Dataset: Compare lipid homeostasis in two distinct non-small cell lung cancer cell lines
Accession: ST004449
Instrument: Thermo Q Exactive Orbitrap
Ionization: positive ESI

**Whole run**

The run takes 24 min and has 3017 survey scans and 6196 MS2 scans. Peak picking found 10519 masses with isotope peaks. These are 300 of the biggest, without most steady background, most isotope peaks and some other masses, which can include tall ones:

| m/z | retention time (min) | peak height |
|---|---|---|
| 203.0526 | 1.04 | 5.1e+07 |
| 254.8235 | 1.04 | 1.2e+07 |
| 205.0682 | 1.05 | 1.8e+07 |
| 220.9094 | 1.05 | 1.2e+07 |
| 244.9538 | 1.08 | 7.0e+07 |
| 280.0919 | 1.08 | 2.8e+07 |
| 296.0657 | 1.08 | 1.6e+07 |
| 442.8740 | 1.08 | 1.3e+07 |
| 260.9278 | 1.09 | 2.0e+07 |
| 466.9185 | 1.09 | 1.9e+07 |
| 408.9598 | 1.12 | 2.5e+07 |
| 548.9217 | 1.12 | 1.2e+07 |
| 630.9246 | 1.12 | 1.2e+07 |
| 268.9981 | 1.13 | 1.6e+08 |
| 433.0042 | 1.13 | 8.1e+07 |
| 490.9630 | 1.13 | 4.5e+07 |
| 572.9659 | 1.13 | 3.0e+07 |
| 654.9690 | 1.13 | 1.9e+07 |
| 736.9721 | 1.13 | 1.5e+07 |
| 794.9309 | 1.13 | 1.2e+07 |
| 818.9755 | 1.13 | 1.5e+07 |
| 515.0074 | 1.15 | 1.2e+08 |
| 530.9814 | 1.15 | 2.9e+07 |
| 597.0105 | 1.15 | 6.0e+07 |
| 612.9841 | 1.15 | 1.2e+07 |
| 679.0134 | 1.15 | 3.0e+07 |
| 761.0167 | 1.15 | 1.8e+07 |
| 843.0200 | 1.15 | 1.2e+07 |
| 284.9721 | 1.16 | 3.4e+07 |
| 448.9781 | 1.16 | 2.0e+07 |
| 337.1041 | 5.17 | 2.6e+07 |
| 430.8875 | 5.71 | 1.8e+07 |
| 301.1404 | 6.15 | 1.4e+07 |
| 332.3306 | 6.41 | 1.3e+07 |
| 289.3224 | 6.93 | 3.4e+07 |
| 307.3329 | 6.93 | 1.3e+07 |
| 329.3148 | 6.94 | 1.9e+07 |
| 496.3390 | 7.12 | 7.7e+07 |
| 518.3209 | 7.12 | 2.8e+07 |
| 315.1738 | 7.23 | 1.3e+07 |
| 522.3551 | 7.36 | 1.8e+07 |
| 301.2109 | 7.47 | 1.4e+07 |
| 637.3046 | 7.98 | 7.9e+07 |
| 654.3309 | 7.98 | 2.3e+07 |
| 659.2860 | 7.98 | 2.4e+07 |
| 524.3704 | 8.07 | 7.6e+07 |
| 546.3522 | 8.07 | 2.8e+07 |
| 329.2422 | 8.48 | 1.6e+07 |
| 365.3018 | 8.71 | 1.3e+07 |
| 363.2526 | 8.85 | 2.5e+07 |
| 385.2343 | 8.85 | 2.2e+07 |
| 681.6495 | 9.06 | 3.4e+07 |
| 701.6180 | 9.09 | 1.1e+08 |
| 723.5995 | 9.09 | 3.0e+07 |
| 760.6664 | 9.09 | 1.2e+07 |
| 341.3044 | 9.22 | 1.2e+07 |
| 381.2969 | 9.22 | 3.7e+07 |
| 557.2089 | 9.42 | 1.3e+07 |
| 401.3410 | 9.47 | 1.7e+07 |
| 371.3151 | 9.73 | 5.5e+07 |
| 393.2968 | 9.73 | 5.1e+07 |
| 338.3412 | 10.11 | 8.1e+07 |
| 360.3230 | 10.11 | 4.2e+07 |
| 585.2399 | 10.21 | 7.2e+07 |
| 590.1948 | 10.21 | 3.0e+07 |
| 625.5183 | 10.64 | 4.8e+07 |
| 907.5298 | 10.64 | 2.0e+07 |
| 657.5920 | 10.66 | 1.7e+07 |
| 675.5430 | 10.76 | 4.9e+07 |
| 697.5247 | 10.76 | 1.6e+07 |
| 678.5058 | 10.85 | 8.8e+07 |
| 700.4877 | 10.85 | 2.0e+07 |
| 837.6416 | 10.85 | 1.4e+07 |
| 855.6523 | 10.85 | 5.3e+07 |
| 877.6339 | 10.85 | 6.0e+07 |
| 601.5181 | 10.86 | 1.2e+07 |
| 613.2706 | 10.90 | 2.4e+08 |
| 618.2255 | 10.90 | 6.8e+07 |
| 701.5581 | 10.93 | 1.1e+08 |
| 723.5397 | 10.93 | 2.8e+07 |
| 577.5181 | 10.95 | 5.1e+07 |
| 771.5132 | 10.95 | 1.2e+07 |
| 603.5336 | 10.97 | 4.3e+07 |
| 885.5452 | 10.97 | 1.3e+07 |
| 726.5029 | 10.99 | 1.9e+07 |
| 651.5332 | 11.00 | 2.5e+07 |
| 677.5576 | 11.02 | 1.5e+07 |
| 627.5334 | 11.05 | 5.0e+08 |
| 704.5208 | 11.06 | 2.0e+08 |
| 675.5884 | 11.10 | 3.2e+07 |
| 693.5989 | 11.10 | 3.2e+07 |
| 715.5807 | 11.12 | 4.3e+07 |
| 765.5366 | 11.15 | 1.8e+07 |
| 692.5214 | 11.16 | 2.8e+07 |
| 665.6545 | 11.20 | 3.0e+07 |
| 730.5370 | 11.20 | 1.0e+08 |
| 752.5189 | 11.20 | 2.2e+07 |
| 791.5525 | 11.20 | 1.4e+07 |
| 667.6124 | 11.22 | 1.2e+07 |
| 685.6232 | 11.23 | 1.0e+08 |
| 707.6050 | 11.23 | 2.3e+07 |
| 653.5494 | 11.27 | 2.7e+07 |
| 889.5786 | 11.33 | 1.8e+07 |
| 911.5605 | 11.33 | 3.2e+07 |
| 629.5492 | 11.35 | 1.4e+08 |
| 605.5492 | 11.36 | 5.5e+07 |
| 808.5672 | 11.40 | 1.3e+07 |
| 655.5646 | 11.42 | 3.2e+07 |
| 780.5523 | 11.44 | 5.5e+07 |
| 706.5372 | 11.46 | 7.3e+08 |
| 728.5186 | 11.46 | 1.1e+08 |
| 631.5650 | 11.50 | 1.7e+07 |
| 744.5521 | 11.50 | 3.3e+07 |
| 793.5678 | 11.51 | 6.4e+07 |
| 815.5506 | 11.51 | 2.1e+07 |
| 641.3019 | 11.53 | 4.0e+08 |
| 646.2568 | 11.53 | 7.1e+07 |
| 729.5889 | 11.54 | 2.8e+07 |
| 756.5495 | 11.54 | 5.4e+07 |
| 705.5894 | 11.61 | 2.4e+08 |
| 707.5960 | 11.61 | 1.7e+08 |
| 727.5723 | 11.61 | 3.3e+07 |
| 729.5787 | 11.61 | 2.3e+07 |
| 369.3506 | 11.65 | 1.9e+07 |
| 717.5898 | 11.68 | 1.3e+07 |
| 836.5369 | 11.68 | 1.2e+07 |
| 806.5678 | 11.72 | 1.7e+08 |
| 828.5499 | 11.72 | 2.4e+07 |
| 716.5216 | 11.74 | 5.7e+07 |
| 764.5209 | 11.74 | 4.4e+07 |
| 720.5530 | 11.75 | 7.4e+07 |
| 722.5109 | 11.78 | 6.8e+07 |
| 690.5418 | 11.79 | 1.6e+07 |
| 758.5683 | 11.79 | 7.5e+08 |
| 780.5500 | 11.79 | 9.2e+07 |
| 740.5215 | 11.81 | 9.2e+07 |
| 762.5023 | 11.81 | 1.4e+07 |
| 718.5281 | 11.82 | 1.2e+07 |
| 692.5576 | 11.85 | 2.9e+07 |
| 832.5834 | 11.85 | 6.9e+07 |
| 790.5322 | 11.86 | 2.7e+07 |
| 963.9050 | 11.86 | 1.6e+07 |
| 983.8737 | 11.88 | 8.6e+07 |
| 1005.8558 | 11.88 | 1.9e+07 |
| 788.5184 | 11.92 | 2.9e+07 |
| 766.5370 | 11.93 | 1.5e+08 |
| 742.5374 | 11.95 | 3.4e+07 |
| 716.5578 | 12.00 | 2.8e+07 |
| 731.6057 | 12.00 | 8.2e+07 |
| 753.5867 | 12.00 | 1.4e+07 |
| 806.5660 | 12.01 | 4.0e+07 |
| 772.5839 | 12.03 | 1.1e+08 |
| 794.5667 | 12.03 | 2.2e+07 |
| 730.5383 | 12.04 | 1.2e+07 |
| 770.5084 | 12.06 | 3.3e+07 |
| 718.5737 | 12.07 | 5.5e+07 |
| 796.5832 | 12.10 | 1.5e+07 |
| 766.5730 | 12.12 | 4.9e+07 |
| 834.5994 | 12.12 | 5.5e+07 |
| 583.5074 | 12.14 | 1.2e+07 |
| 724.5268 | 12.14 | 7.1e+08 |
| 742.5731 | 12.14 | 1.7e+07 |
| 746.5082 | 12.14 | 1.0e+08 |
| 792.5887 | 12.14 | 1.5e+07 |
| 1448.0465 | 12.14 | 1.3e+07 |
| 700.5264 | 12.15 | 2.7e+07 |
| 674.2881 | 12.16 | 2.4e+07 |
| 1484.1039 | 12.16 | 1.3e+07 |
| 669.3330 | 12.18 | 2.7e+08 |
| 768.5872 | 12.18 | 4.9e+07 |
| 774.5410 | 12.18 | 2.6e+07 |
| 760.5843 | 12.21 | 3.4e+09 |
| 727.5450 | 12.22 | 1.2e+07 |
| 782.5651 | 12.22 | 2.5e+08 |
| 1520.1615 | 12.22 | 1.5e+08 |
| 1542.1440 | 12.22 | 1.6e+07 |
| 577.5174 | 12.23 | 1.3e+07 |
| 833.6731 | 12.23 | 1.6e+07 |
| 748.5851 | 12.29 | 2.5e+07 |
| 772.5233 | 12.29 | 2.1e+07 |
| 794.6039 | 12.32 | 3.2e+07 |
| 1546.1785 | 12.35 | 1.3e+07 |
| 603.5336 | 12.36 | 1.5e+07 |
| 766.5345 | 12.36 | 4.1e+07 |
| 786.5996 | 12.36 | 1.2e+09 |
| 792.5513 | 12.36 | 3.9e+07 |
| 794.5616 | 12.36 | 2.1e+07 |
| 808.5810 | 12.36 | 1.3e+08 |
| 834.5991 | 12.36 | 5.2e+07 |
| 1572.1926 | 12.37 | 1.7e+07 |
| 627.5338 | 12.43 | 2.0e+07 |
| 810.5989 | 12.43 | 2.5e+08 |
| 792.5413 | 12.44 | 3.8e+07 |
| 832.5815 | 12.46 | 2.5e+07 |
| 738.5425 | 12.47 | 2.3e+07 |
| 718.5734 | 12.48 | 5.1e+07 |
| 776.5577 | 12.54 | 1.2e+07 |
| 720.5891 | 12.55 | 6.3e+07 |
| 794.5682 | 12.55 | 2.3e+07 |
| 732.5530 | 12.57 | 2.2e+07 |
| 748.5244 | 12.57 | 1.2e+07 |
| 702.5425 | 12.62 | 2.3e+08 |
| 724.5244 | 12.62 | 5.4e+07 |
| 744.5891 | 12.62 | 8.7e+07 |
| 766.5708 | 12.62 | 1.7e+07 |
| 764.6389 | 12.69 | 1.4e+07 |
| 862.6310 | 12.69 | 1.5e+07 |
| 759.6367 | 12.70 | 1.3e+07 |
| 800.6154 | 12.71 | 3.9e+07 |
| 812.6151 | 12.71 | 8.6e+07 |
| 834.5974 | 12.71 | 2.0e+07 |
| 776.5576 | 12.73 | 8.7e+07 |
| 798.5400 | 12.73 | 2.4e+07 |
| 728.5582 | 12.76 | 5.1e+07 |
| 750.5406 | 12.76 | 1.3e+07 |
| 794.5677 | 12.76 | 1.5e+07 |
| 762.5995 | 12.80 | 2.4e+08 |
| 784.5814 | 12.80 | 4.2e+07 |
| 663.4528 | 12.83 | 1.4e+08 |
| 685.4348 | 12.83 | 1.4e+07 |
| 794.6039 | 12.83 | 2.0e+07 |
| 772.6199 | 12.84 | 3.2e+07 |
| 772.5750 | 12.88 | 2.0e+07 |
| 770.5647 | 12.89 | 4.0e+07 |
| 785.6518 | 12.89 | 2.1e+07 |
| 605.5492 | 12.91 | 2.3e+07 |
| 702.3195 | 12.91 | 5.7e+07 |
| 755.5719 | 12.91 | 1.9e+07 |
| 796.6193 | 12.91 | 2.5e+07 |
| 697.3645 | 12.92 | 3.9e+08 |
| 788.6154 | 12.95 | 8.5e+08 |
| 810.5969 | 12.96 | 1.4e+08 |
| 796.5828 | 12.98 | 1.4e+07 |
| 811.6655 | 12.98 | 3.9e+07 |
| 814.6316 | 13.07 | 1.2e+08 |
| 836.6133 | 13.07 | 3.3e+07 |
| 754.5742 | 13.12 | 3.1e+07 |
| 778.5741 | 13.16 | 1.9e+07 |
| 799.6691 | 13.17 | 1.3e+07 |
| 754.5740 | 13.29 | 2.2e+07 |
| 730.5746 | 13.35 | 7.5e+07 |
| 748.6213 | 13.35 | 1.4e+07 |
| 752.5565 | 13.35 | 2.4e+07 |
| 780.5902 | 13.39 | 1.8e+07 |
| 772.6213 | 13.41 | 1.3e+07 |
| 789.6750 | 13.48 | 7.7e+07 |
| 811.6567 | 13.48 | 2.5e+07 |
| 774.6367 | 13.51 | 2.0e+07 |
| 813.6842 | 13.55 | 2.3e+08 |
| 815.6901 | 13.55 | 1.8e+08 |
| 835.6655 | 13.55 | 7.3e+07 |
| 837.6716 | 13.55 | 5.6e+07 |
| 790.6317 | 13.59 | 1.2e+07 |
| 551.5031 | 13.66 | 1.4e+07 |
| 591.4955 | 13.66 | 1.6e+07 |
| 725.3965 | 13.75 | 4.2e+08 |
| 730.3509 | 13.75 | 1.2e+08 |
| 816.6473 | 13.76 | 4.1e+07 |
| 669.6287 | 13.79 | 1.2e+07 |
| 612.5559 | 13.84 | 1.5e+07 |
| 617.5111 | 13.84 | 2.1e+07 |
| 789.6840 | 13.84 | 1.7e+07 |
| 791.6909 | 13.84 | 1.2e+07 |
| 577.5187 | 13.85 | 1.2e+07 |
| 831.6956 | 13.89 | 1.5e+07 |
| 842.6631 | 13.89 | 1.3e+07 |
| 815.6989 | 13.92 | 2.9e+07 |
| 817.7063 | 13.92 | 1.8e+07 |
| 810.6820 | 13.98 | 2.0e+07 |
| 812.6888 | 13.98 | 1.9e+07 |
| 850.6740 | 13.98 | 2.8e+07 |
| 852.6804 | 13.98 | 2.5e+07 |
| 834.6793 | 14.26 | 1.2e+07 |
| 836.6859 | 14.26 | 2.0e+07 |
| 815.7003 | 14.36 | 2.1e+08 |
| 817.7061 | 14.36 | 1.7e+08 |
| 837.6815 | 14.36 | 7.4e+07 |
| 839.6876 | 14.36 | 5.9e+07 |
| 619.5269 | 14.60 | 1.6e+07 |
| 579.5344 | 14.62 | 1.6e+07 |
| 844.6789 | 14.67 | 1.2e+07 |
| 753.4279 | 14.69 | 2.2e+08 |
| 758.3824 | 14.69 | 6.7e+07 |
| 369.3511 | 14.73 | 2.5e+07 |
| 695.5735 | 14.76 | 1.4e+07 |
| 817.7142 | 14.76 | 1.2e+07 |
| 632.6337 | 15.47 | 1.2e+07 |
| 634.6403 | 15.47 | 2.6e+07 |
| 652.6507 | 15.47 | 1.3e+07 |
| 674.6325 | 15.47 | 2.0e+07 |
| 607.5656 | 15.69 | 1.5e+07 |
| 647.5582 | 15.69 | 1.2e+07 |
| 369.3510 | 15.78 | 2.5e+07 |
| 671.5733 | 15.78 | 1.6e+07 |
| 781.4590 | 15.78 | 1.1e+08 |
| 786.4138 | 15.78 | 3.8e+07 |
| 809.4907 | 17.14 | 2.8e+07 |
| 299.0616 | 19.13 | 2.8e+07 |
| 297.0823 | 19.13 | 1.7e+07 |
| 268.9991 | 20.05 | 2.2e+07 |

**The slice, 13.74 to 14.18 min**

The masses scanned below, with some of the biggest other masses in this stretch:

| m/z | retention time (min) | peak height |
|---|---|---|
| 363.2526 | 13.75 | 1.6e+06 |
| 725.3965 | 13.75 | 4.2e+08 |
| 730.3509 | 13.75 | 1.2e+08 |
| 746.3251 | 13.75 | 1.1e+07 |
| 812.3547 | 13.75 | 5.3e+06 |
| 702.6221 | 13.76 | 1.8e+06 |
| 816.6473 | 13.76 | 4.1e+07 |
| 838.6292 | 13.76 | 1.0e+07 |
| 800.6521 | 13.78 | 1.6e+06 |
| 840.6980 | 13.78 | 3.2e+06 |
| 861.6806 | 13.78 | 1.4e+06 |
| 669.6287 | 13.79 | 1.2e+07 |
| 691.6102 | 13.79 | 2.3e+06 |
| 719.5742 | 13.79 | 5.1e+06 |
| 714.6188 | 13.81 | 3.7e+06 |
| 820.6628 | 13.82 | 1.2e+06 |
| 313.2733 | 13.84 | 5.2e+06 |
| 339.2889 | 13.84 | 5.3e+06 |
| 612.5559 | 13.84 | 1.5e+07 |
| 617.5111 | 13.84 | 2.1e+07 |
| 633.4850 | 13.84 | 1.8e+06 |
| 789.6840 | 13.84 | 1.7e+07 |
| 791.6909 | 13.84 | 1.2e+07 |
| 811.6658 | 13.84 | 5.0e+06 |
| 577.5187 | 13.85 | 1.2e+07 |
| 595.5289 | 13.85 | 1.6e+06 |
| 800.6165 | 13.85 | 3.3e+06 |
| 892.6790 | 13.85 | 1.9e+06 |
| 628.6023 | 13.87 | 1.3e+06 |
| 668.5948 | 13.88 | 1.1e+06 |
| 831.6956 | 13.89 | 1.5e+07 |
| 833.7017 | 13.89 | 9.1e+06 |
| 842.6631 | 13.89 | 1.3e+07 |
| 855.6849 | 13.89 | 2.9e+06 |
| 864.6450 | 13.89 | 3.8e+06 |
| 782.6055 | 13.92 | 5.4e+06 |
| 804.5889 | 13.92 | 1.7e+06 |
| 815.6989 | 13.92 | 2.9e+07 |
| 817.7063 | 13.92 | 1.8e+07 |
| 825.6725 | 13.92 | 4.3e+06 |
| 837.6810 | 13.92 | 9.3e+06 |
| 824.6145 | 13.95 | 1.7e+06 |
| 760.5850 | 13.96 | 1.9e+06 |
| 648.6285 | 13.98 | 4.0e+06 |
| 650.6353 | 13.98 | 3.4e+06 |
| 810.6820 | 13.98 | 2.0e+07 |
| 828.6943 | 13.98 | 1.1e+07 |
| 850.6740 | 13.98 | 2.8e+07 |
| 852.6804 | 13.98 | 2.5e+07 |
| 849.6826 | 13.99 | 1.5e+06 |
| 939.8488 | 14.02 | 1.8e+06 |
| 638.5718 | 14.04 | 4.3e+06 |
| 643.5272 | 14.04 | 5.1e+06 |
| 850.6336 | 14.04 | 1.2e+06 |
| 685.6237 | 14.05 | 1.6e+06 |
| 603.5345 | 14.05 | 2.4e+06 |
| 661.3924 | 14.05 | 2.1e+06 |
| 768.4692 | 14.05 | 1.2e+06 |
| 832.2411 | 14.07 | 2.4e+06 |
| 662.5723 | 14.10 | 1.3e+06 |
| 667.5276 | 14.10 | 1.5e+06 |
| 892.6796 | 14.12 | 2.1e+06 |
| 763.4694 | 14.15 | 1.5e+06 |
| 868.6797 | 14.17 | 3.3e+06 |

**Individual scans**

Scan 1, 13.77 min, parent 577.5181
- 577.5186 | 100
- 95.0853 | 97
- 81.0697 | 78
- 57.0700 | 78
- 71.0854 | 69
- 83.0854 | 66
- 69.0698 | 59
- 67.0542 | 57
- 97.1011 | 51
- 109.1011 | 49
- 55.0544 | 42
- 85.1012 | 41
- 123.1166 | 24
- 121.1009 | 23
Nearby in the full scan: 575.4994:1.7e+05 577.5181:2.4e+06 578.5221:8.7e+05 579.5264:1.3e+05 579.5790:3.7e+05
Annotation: Composition C37H69O4+; not identified further. Confidence 1.00. Class: Glycerolipids.
Peak assignments: m/z 55.0544 C4H7+; m/z 57.0700 C4H9+; m/z 67.0542 C5H7+; m/z 69.0698 C5H9+; m/z 71.0854 C5H11+; m/z 81.0697 C6H9+; m/z 83.0854 C6H11+; m/z 85.1012 C6H13+; m/z 95.0853 C7H11+; m/z 97.1011 C7H13+; m/z 109.1011 C8H13+; m/z 121.1009 C9H13+; m/z 123.1166 C9H15+; m/z 577.5186 precursor

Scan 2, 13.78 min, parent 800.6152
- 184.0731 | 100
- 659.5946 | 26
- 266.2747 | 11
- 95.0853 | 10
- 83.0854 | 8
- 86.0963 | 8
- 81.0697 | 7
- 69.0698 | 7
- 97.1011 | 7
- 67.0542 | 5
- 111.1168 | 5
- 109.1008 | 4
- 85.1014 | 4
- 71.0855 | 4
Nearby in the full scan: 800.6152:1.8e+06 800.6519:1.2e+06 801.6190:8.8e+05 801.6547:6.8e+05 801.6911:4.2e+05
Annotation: Composition C45H87NO8P+; not identified further. Confidence 0.98. Class: Glycerophospholipids.
Peak assignments: m/z 67.0542 C5H7+; m/z 69.0698 C5H9+; m/z 81.0697 C6H9+; m/z 83.0854 C6H11+; m/z 86.0963 C5H12N+; m/z 95.0853 C7H11+; m/z 97.1011 C7H13+; m/z 109.1008 C8H13+; m/z 111.1168 C8H15+; m/z 184.0731 C5H15NO4P+; m/z 659.5946 C43H79O4+

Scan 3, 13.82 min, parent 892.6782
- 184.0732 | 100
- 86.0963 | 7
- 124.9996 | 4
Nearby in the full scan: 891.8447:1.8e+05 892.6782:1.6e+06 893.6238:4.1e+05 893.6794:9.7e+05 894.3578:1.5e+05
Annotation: Fragments are those of a phosphatidylcholine. Mass fits PC 44:5, C52H94NO8P, as [M+H]+.
Peak assignments: m/z 86.0963 C5H12N+; m/z 124.9996 C2H6O4P+; m/z 184.0732 C5H15NO4P+

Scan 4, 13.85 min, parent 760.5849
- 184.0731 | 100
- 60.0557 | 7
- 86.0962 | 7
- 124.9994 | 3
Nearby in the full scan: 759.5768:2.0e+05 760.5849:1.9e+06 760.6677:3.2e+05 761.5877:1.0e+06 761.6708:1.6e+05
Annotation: PC 34:1, C42H82NO8P, [M+H]+; phosphatidylcholine by its class-specific fragments.
Peak assignments: m/z 86.0962 C5H12N+; m/z 184.0731 C5H15NO4P+

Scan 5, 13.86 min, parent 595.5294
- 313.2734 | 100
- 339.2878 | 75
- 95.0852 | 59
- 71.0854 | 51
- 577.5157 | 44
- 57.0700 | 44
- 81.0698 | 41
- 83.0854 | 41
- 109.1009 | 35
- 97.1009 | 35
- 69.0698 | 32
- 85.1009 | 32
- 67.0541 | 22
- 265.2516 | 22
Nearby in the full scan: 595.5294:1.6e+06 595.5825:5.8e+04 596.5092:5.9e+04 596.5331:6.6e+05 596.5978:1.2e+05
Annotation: Ion formula probably C37H71O5+.
Peak assignments: m/z 57.0700 C4H9+; m/z 67.0541 C5H7+; m/z 69.0698 C5H9+; m/z 71.0854 C5H11+; m/z 81.0698 C6H9+; m/z 83.0854 C6H11+; m/z 85.1009 C6H13+; m/z 95.0852 C7H11+; m/z 97.1009 C7H13+; m/z 109.1009 C8H13+; m/z 265.2516 C18H33O+; m/z 313.2734 C19H37O3+; m/z 339.2878 C21H39O3+; m/z 577.5157 C37H69O4+

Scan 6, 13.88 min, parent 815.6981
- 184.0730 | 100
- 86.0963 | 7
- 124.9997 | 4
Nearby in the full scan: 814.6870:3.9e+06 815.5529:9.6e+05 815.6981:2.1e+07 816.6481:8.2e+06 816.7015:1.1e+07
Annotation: [M+H]+ of SM 42:1;O2, C47H95N2O6P (rule-based lipid annotation).
Peak assignments: m/z 86.0963 C5H12N+; m/z 184.0730 C5H15NO4P+

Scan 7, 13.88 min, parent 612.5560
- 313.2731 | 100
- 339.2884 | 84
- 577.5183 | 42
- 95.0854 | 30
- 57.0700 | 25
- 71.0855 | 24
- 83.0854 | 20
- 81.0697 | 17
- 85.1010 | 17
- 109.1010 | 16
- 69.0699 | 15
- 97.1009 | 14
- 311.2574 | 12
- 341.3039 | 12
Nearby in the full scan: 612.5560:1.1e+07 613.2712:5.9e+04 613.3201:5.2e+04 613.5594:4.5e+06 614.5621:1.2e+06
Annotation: Elutes with scan 5, and the two masses fit one molecule, C37H70O5, as [M+H]+ there and [M+NH4]+ here. Level 3: DG 16:0_18:1 | C37H70O5 | [M+NH4]+.
Peak assignments: m/z 57.0700 C4H9+; m/z 69.0699 C5H9+; m/z 71.0855 C5H11+; m/z 81.0697 C6H9+; m/z 83.0854 C6H11+; m/z 85.1010 C6H13+; m/z 95.0854 C7H11+; m/z 97.1009 C7H13+; m/z 109.1010 C8H13+; m/z 311.2574 C19H35O3+; m/z 313.2731 C19H37O3+; m/z 339.2884 C21H39O3+; m/z 341.3039 C21H41O3+; m/z 577.5183 C37H69O4+

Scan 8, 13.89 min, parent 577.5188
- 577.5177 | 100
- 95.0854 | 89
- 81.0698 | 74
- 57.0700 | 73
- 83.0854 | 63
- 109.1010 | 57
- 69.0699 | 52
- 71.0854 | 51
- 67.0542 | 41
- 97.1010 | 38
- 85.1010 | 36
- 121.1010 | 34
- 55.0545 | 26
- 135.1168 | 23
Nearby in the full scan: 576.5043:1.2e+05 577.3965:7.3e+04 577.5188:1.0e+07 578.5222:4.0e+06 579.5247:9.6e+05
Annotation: Elutes with scan 7, and together they fit one molecule, C37H70O5, as [M+NH4]+ there and [M+H-H2O]+ here. That would make the ion C37H69O4+.
Peak assignments: m/z 55.0545 C4H7+; m/z 57.0700 C4H9+; m/z 67.0542 C5H7+; m/z 69.0699 C5H9+; m/z 71.0854 C5H11+; m/z 81.0698 C6H9+; m/z 83.0854 C6H11+; m/z 85.1010 C6H13+; m/z 95.0854 C7H11+; m/z 97.1010 C7H13+; m/z 109.1010 C8H13+; m/z 121.1010 C9H13+; m/z 135.1168 C10H15+; m/z 577.5177 precursor

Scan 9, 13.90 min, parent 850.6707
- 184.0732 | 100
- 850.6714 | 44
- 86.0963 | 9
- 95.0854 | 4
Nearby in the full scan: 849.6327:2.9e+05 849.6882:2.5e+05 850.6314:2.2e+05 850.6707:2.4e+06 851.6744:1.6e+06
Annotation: Lipid: PC O-42:5 (C50H92NO7P, [M+H]+).
Peak assignments: m/z 86.0963 C5H12N+; m/z 184.0732 C5H15NO4P+; m/z 850.6714 precursor

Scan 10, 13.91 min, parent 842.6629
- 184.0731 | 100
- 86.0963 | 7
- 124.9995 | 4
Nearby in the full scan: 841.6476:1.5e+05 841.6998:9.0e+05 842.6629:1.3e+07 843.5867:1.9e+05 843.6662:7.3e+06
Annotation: Ion C48H93NO8P+, likely [M+H]+ of C48H92NO8P; structure open. Confidence 1.00. Class: Glycerophospholipids.
Peak assignments: m/z 86.0963 C5H12N+; m/z 184.0731 C5H15NO4P+

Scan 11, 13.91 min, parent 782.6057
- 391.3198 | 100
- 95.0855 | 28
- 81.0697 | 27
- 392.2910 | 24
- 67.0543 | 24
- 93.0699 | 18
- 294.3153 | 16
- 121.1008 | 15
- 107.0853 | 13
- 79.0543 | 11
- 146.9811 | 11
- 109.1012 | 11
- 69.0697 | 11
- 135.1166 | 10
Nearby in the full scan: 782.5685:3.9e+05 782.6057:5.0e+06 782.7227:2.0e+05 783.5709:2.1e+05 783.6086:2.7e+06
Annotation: Composition C45H85NO7P+; not identified further. Confidence 1.00. Class: Glycerophospholipids.
Peak assignments: m/z 67.0543 C5H7+; m/z 69.0697 C5H9+; m/z 79.0543 C6H7+; m/z 81.0697 C6H9+; m/z 93.0699 C7H9+; m/z 95.0855 C7H11+; m/z 107.0853 C8H11+; m/z 109.1012 C8H13+; m/z 121.1008 C9H13+; m/z 135.1166 C10H15+; m/z 294.3153 C20H40N+; m/z 391.3198 C25H43O3+; m/z 392.2910 C20H43NO4P+

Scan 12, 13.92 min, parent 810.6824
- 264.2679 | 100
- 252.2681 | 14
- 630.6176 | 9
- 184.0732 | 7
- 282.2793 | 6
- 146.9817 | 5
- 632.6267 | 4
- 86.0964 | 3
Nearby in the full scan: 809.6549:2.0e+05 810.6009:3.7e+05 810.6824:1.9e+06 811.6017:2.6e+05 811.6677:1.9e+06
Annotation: The fragments point to hexosylceramide: HexCer 18:1;O2/24:1, C48H91NO8, [M+H]+.
Peak assignments: m/z 252.2681 C17H34N+; m/z 264.2679 C18H34N+; m/z 282.2793 C18H36NO+; m/z 630.6176 C42H80NO2+

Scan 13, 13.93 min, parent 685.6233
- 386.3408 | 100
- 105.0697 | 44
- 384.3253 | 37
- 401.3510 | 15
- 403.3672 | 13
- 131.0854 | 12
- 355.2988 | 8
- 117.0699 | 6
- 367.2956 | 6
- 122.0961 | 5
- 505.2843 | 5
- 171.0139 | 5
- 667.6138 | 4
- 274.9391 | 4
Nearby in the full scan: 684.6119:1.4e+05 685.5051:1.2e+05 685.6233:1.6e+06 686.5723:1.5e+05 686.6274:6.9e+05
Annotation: Ion formula probably C44H81N2O3+. Confidence 0.67.
Structure candidates for C44H80N2O3 [M+H]+, most likely first: CCCCCCCCCCCCCCCCCC(=O)NCc1cccc(CNC(=O)CCCCCCCCCCC(O)CCCCCC)c1, p=15%; CCCCCCCCCCCCCCCCCC(=O)NCc1ccc(CNC(=O)CCCCCCCCCCC(O)CCCCCC)cc1 (in silico), p=4%; not listed, p=81%
Peak assignments: m/z 105.0697 C8H9+; m/z 117.0699 C9H9+; m/z 122.0961 C8H12N+; m/z 131.0854 C10H11+; m/z 355.2988 C25H39O+; m/z 367.2956 C21H39N2O3+; m/z 384.3253 C26H42NO+; m/z 386.3408 C26H44NO+; m/z 401.3510 C26H45N2O+; m/z 403.3672 C26H47N2O+

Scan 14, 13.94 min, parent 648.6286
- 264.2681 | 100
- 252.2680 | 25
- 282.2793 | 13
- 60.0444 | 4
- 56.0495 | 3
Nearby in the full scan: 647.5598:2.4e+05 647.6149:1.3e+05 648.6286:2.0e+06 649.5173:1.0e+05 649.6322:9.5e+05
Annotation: Cer 18:1;O2/24:1, C42H81NO3, [M+H]+; ceramide by its class-specific fragments.
Peak assignments: m/z 60.0444 C2H6NO+; m/z 252.2680 C17H34N+; m/z 264.2681 C18H34N+; m/z 282.2793 C18H36NO+

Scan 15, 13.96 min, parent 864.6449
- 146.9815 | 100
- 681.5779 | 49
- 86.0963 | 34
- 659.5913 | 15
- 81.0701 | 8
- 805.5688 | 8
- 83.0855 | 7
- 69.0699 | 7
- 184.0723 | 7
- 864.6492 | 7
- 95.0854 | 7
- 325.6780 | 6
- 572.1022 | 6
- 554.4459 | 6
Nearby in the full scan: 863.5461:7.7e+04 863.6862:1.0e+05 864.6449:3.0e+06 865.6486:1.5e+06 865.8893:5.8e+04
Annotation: Elutes with scan 10, and the two masses fit one molecule, C48H92NO8P, as [M+H]+ there and [M+Na]+ here. So this ion is probably C48H92NNaO8P+.
Peak assignments: m/z 69.0699 C5H9+; m/z 81.0701 C6H9+; m/z 83.0855 C6H11+; m/z 86.0963 C5H12N+; m/z 95.0854 C7H11+; m/z 146.9815 C2H5NaO4P+; m/z 659.5913 C41H80NaO4+; m/z 805.5688 C45H83NaO8P+; m/z 864.6492 precursor

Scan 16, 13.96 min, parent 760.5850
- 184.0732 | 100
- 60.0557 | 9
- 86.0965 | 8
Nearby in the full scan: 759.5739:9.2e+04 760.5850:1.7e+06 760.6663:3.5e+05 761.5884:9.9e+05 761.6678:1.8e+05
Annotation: Level 3: PC 34:1 | C42H82NO8P | [M+H]+.
Peak assignments: m/z 86.0965 C5H12N+; m/z 184.0732 C5H15NO4P+

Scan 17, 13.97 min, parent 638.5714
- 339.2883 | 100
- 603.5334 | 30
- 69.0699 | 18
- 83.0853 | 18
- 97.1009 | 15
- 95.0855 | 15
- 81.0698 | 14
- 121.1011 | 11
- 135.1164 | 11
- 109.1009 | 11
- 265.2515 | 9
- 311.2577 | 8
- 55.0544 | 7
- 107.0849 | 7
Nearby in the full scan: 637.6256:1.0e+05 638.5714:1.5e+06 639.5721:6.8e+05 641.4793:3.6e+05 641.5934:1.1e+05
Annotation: diacylglycerol; DG 18:1_18:1; C39H72O5; [M+NH4]+.
Peak assignments: m/z 55.0544 C4H7+; m/z 69.0699 C5H9+; m/z 81.0698 C6H9+; m/z 83.0853 C6H11+; m/z 95.0855 C7H11+; m/z 97.1009 C7H13+; m/z 107.0849 C8H11+; m/z 109.1009 C8H13+; m/z 121.1011 C9H13+; m/z 135.1164 C10H15+; m/z 265.2515 C18H33O+; m/z 311.2577 C19H35O3+; m/z 339.2883 C21H39O3+; m/z 603.5334 C39H71O4+

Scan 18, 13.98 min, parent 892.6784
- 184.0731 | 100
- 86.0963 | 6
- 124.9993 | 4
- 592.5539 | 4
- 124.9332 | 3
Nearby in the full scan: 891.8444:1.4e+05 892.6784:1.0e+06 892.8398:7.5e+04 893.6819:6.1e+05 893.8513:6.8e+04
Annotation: PC 44:5, C52H94NO8P, [M+H]+; phosphatidylcholine by its class-specific fragments.
Peak assignments: m/z 86.0963 C5H12N+; m/z 124.9993 C2H6O4P+; m/z 184.0731 C5H15NO4P+

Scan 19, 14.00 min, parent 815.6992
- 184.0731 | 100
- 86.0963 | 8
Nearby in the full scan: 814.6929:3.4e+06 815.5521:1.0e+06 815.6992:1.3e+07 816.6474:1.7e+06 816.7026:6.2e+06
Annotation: SM 42:1;O2, C47H95N2O6P, [M+H]+; sphingomyelin by its class-specific fragments. Sum composition; the individual chains are not resolved.
Peak assignments: m/z 86.0963 C5H12N+; m/z 184.0731 C5H15NO4P+

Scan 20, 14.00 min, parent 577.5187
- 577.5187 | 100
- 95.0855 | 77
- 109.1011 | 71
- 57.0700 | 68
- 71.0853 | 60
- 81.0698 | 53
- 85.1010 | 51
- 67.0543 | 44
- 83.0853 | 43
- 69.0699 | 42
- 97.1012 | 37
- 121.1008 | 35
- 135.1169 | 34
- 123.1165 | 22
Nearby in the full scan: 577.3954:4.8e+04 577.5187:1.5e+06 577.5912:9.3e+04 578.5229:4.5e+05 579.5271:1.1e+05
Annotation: Elutes with scan 7, and the two masses fit one molecule, C37H70O5, as [M+NH4]+ there and [M+H-H2O]+ here. The ion is then C37H69O4+.
Peak assignments: m/z 57.0700 C4H9+; m/z 67.0543 C5H7+; m/z 69.0699 C5H9+; m/z 71.0853 C5H11+; m/z 81.0698 C6H9+; m/z 83.0853 C6H11+; m/z 85.1010 C6H13+; m/z 95.0855 C7H11+; m/z 97.1012 C7H13+; m/z 109.1011 C8H13+; m/z 121.1008 C9H13+; m/z 123.1165 C9H15+; m/z 135.1169 C10H15+; m/z 577.5187 precursor

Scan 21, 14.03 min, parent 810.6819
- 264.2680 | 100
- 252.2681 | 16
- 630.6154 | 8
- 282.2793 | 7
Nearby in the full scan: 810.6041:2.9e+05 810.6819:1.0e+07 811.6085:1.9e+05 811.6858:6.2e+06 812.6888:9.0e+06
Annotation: The fragments point to hexosylceramide: HexCer 18:1;O2/24:1, C48H91NO8, [M+H]+.
Peak assignments: m/z 252.2681 C17H34N+; m/z 264.2680 C18H34N+; m/z 282.2793 C18H36NO+; m/z 630.6154 C42H80NO2+

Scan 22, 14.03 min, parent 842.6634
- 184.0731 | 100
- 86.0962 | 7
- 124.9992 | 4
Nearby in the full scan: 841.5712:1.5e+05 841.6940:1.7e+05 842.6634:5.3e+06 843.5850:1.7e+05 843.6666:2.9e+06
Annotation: Ion C48H93NO8P+, likely [M+H]+ of C48H92NO8P; structure open. Confidence 1.00. Class: Glycerophospholipids.
Peak assignments: m/z 86.0962 C5H12N+; m/z 184.0731 C5H15NO4P+

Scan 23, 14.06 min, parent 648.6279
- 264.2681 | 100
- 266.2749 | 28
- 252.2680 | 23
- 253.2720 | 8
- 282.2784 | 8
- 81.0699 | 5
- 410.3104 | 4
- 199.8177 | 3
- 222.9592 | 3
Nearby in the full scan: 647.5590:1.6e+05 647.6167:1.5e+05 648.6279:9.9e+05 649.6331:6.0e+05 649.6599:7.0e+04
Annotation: Lipid: Cer 18:1;O2/24:1 (C42H81NO3, [M+H]+). Double-bond positions are not determined.
Peak assignments: m/z 81.0699 C6H9+; m/z 252.2680 C17H34N+; m/z 264.2681 C18H34N+; m/z 282.2784 C18H36NO+

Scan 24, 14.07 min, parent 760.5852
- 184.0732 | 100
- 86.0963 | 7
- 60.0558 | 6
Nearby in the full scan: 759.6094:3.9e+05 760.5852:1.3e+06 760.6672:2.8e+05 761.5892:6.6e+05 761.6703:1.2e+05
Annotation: Fragments are those of a phosphatidylcholine. Mass fits PC 34:1, C42H82NO8P, as [M+H]+.
Peak assignments: m/z 86.0963 C5H12N+; m/z 184.0732 C5H15NO4P+

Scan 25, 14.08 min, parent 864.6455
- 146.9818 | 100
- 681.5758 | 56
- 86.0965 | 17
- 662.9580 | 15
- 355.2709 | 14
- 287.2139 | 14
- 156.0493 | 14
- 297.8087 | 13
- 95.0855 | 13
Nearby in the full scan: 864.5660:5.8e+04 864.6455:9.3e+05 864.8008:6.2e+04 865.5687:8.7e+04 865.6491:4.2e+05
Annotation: Comes out with scan 10, and together they fit one molecule, C48H92NO8P, as [M+H]+ there and [M+Na]+ here. Lipid PC 40:2 (C48H92NO8P, [M+Na]+); chains and positions are not fixed. This ion alone may not settle the call. Confidence 0.93.
Peak assignments: m/z 86.0965 C5H12N+; m/z 95.0855 C7H11+; m/z 146.9818 C2H5NaO4P+

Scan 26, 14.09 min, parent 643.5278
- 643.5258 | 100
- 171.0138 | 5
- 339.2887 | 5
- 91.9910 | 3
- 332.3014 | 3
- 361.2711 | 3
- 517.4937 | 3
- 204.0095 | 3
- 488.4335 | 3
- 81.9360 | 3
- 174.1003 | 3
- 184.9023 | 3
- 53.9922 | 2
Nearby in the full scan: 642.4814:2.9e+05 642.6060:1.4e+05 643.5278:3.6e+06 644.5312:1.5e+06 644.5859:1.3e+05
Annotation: Elutes with scan 17, and together they fit one molecule, C39H72O5, as [M+NH4]+ there and [M+Na]+ here. The ion is then C39H72NaO5+.

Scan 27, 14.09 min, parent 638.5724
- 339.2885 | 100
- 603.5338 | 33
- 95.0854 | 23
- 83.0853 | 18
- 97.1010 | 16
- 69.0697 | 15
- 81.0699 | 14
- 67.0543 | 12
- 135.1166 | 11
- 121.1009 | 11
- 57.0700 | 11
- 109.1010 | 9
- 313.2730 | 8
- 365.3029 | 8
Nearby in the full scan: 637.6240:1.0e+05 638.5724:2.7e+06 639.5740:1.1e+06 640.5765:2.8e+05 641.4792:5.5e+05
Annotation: diacylglycerol; DG 18:1_18:1; C39H72O5; [M+NH4]+.
Peak assignments: m/z 57.0700 C4H9+; m/z 67.0543 C5H7+; m/z 69.0697 C5H9+; m/z 81.0699 C6H9+; m/z 83.0853 C6H11+; m/z 95.0854 C7H11+; m/z 97.1010 C7H13+; m/z 109.1010 C8H13+; m/z 121.1009 C9H13+; m/z 135.1166 C10H15+; m/z 313.2730 C19H37O3+; m/z 339.2885 C21H39O3+; m/z 365.3029 C23H41O3+; m/z 603.5338 C39H71O4+

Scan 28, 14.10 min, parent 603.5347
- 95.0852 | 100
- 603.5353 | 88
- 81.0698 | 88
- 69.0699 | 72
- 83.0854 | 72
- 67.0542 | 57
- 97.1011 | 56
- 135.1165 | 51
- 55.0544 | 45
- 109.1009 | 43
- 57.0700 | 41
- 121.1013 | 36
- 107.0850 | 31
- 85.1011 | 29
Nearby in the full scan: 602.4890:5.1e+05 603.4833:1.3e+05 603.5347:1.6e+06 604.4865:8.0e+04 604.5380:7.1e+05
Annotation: Elutes with scan 17, and together they fit one molecule, C39H72O5, as [M+NH4]+ there and [M+H-H2O]+ here. So this ion is probably C39H71O4+.
Peak assignments: m/z 55.0544 C4H7+; m/z 57.0700 C4H9+; m/z 67.0542 C5H7+; m/z 69.0699 C5H9+; m/z 81.0698 C6H9+; m/z 83.0854 C6H11+; m/z 85.1011 C6H13+; m/z 95.0852 C7H11+; m/z 97.1011 C7H13+; m/z 107.0850 C8H11+; m/z 109.1009 C8H13+; m/z 121.1013 C9H13+; m/z 135.1165 C10H15+; m/z 603.5353 precursor

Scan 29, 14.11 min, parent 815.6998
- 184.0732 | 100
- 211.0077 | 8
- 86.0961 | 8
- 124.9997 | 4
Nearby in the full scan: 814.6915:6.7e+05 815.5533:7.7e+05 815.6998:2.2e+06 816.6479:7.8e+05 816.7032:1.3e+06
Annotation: Level 3: SM 42:1;O2 | C47H95N2O6P | [M+H]+.
Peak assignments: m/z 86.0961 C5H12N+; m/z 184.0732 C5H15NO4P+

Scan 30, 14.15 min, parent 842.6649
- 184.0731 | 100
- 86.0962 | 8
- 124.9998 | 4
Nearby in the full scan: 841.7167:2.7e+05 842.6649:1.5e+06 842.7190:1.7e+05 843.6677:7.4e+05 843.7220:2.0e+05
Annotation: Elutes with scan 25, and the two masses fit one molecule, C48H92NO8P, as [M+Na]+ there and [M+H]+ here. Fragments are those of a phosphatidylcholine. Mass fits PC 40:2, C48H92NO8P, as [M+H]+. Only the total of carbons and double bonds is known.
Peak assignments: m/z 86.0962 C5H12N+; m/z 124.9998 C2H6O4P+; m/z 184.0731 C5H15NO4P+

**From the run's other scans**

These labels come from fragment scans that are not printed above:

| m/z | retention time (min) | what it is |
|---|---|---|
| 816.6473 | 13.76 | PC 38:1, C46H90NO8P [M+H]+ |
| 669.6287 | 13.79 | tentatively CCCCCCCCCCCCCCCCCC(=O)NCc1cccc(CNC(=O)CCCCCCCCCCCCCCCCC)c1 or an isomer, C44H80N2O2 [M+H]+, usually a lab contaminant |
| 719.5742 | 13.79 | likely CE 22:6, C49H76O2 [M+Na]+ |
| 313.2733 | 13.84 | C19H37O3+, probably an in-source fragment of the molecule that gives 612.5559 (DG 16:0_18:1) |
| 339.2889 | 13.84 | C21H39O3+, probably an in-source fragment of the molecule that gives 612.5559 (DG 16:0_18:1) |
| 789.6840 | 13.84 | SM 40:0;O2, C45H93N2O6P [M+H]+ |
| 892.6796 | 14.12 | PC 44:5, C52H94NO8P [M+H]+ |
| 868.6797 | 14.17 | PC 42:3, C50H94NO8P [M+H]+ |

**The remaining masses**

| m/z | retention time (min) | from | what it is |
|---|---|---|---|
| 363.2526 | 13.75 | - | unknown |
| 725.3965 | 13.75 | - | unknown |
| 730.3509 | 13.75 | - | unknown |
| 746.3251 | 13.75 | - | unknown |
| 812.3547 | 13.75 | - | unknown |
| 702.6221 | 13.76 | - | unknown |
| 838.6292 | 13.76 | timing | probably [M+Na]+ of the molecule that gives 816.6473 (PC 38:1) |
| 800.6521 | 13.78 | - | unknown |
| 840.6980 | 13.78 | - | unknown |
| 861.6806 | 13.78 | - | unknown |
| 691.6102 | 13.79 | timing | probably [M+Na]+ of the molecule that gives 669.6287 (C44H80N2O2), usually a lab contaminant |
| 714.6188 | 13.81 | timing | probably [M+NH4]+ of the molecule that gives 719.5742 (likely CE 22:6) |
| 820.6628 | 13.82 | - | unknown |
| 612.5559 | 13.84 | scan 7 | DG 16:0_18:1, C37H70O5 [M+NH4]+ |
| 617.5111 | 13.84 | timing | probably [M+Na]+ of the molecule that gives 612.5559 (DG 16:0_18:1) |
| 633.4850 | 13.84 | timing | probably [M+K]+ of the molecule that gives 612.5559 (DG 16:0_18:1) |
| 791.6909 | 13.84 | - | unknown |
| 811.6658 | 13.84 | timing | probably [M+Na]+ of the molecule that gives 789.6840 (SM 40:0;O2) |
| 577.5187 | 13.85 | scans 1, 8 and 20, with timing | probably [M+H-H2O]+ of the molecule that gives 612.5559 (DG 16:0_18:1) |
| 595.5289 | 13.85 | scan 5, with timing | probably [M+H]+ of the molecule that gives 612.5559 (DG 16:0_18:1) |
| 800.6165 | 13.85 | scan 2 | C45H87NO8P+ |
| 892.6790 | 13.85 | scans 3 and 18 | PC 44:5, C52H94NO8P [M+H]+ |
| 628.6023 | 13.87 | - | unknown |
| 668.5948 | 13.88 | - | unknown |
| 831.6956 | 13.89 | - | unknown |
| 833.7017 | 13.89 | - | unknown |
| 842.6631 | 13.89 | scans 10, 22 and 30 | PC 40:2, C48H92NO8P [M+H]+ |
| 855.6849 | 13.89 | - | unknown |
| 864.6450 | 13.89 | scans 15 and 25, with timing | probably [M+Na]+ of the molecule that gives 842.6631 (PC 40:2) |
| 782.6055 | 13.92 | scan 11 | C45H85NO7P+ |
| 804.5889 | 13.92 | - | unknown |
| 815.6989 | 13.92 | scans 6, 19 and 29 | SM 42:1;O2, C47H95N2O6P [M+H]+ |
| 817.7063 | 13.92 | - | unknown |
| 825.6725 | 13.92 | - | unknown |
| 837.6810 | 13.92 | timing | probably [M+Na]+ of the molecule that gives 815.6989 (SM 42:1;O2) |
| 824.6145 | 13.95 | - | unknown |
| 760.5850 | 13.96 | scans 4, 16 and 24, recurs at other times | PC 34:1, C42H82NO8P [M+H]+ (perhaps background, or a peak's tail) |
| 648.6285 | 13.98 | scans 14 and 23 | Cer 18:1;O2/24:1, C42H81NO3 [M+H]+ |
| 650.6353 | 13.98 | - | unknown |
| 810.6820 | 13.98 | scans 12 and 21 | HexCer 18:1;O2/24:1, C48H91NO8 [M+H]+ |
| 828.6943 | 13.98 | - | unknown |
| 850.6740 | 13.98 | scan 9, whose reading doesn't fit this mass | unknown |
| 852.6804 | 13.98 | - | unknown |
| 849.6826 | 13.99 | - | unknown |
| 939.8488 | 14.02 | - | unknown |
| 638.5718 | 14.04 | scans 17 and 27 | DG 18:1_18:1, C39H72O5 [M+NH4]+ |
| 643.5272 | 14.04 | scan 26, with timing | probably [M+Na]+ of the molecule that gives 638.5718 (DG 18:1_18:1) |
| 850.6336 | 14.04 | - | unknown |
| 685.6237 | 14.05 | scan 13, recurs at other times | tentatively C44H81N2O3+ (perhaps background, or a peak's tail) |
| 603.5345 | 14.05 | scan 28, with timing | probably [M+H-H2O]+ of the molecule that gives 638.5718 (DG 18:1_18:1) |
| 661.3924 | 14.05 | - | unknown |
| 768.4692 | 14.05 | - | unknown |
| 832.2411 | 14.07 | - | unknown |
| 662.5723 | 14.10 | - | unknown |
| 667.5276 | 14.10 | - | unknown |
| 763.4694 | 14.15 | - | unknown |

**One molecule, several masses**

- At 13.76 min, 2 masses probably come from one molecule, PC 38:1 (C46H90NO8P): 816.6473 [M+H]+ and 838.6292 [M+Na]+.
- At 13.79 min, 2 masses probably come from one molecule, likely CE 22:6 (C49H76O2): 719.5742 [M+Na]+ and 714.6188 [M+NH4]+.
- At 13.79 min, 2 masses probably come from one molecule, tentatively CCCCCCCCCCCCCCCCCC(=O)NCc1cccc(CNC(=O)CCCCCCCCCCCCCCCCC)c1 or an isomer (C44H80N2O2), usually a lab contaminant: 669.6287 [M+H]+ and 691.6102 [M+Na]+.
- At 13.84 min, 7 masses probably come from one molecule, DG 16:0_18:1 (C37H70O5): 612.5559 [M+NH4]+, 595.5289 [M+H]+, 617.5111 [M+Na]+, 633.4850 [M+K]+, 577.5187 [M+H-H2O]+, 313.2733 fragment and 339.2889 fragment.
- At 13.84 min, 2 masses probably come from one molecule, SM 40:0;O2 (C45H93N2O6P): 789.6840 [M+H]+ and 811.6658 [M+Na]+.
- At 13.89 min, 2 masses probably come from one molecule, PC 40:2 (C48H92NO8P): 842.6631 [M+H]+ and 864.6450 [M+Na]+.
- At 13.92 min, 2 masses probably come from one molecule, SM 42:1;O2 (C47H95N2O6P): 815.6989 [M+H]+ and 837.6810 [M+Na]+.
- At 14.04 min, 3 masses probably come from one molecule, DG 18:1_18:1 (C39H72O5): 638.5718 [M+NH4]+, 643.5272 [M+Na]+ and 603.5345 [M+H-H2O]+.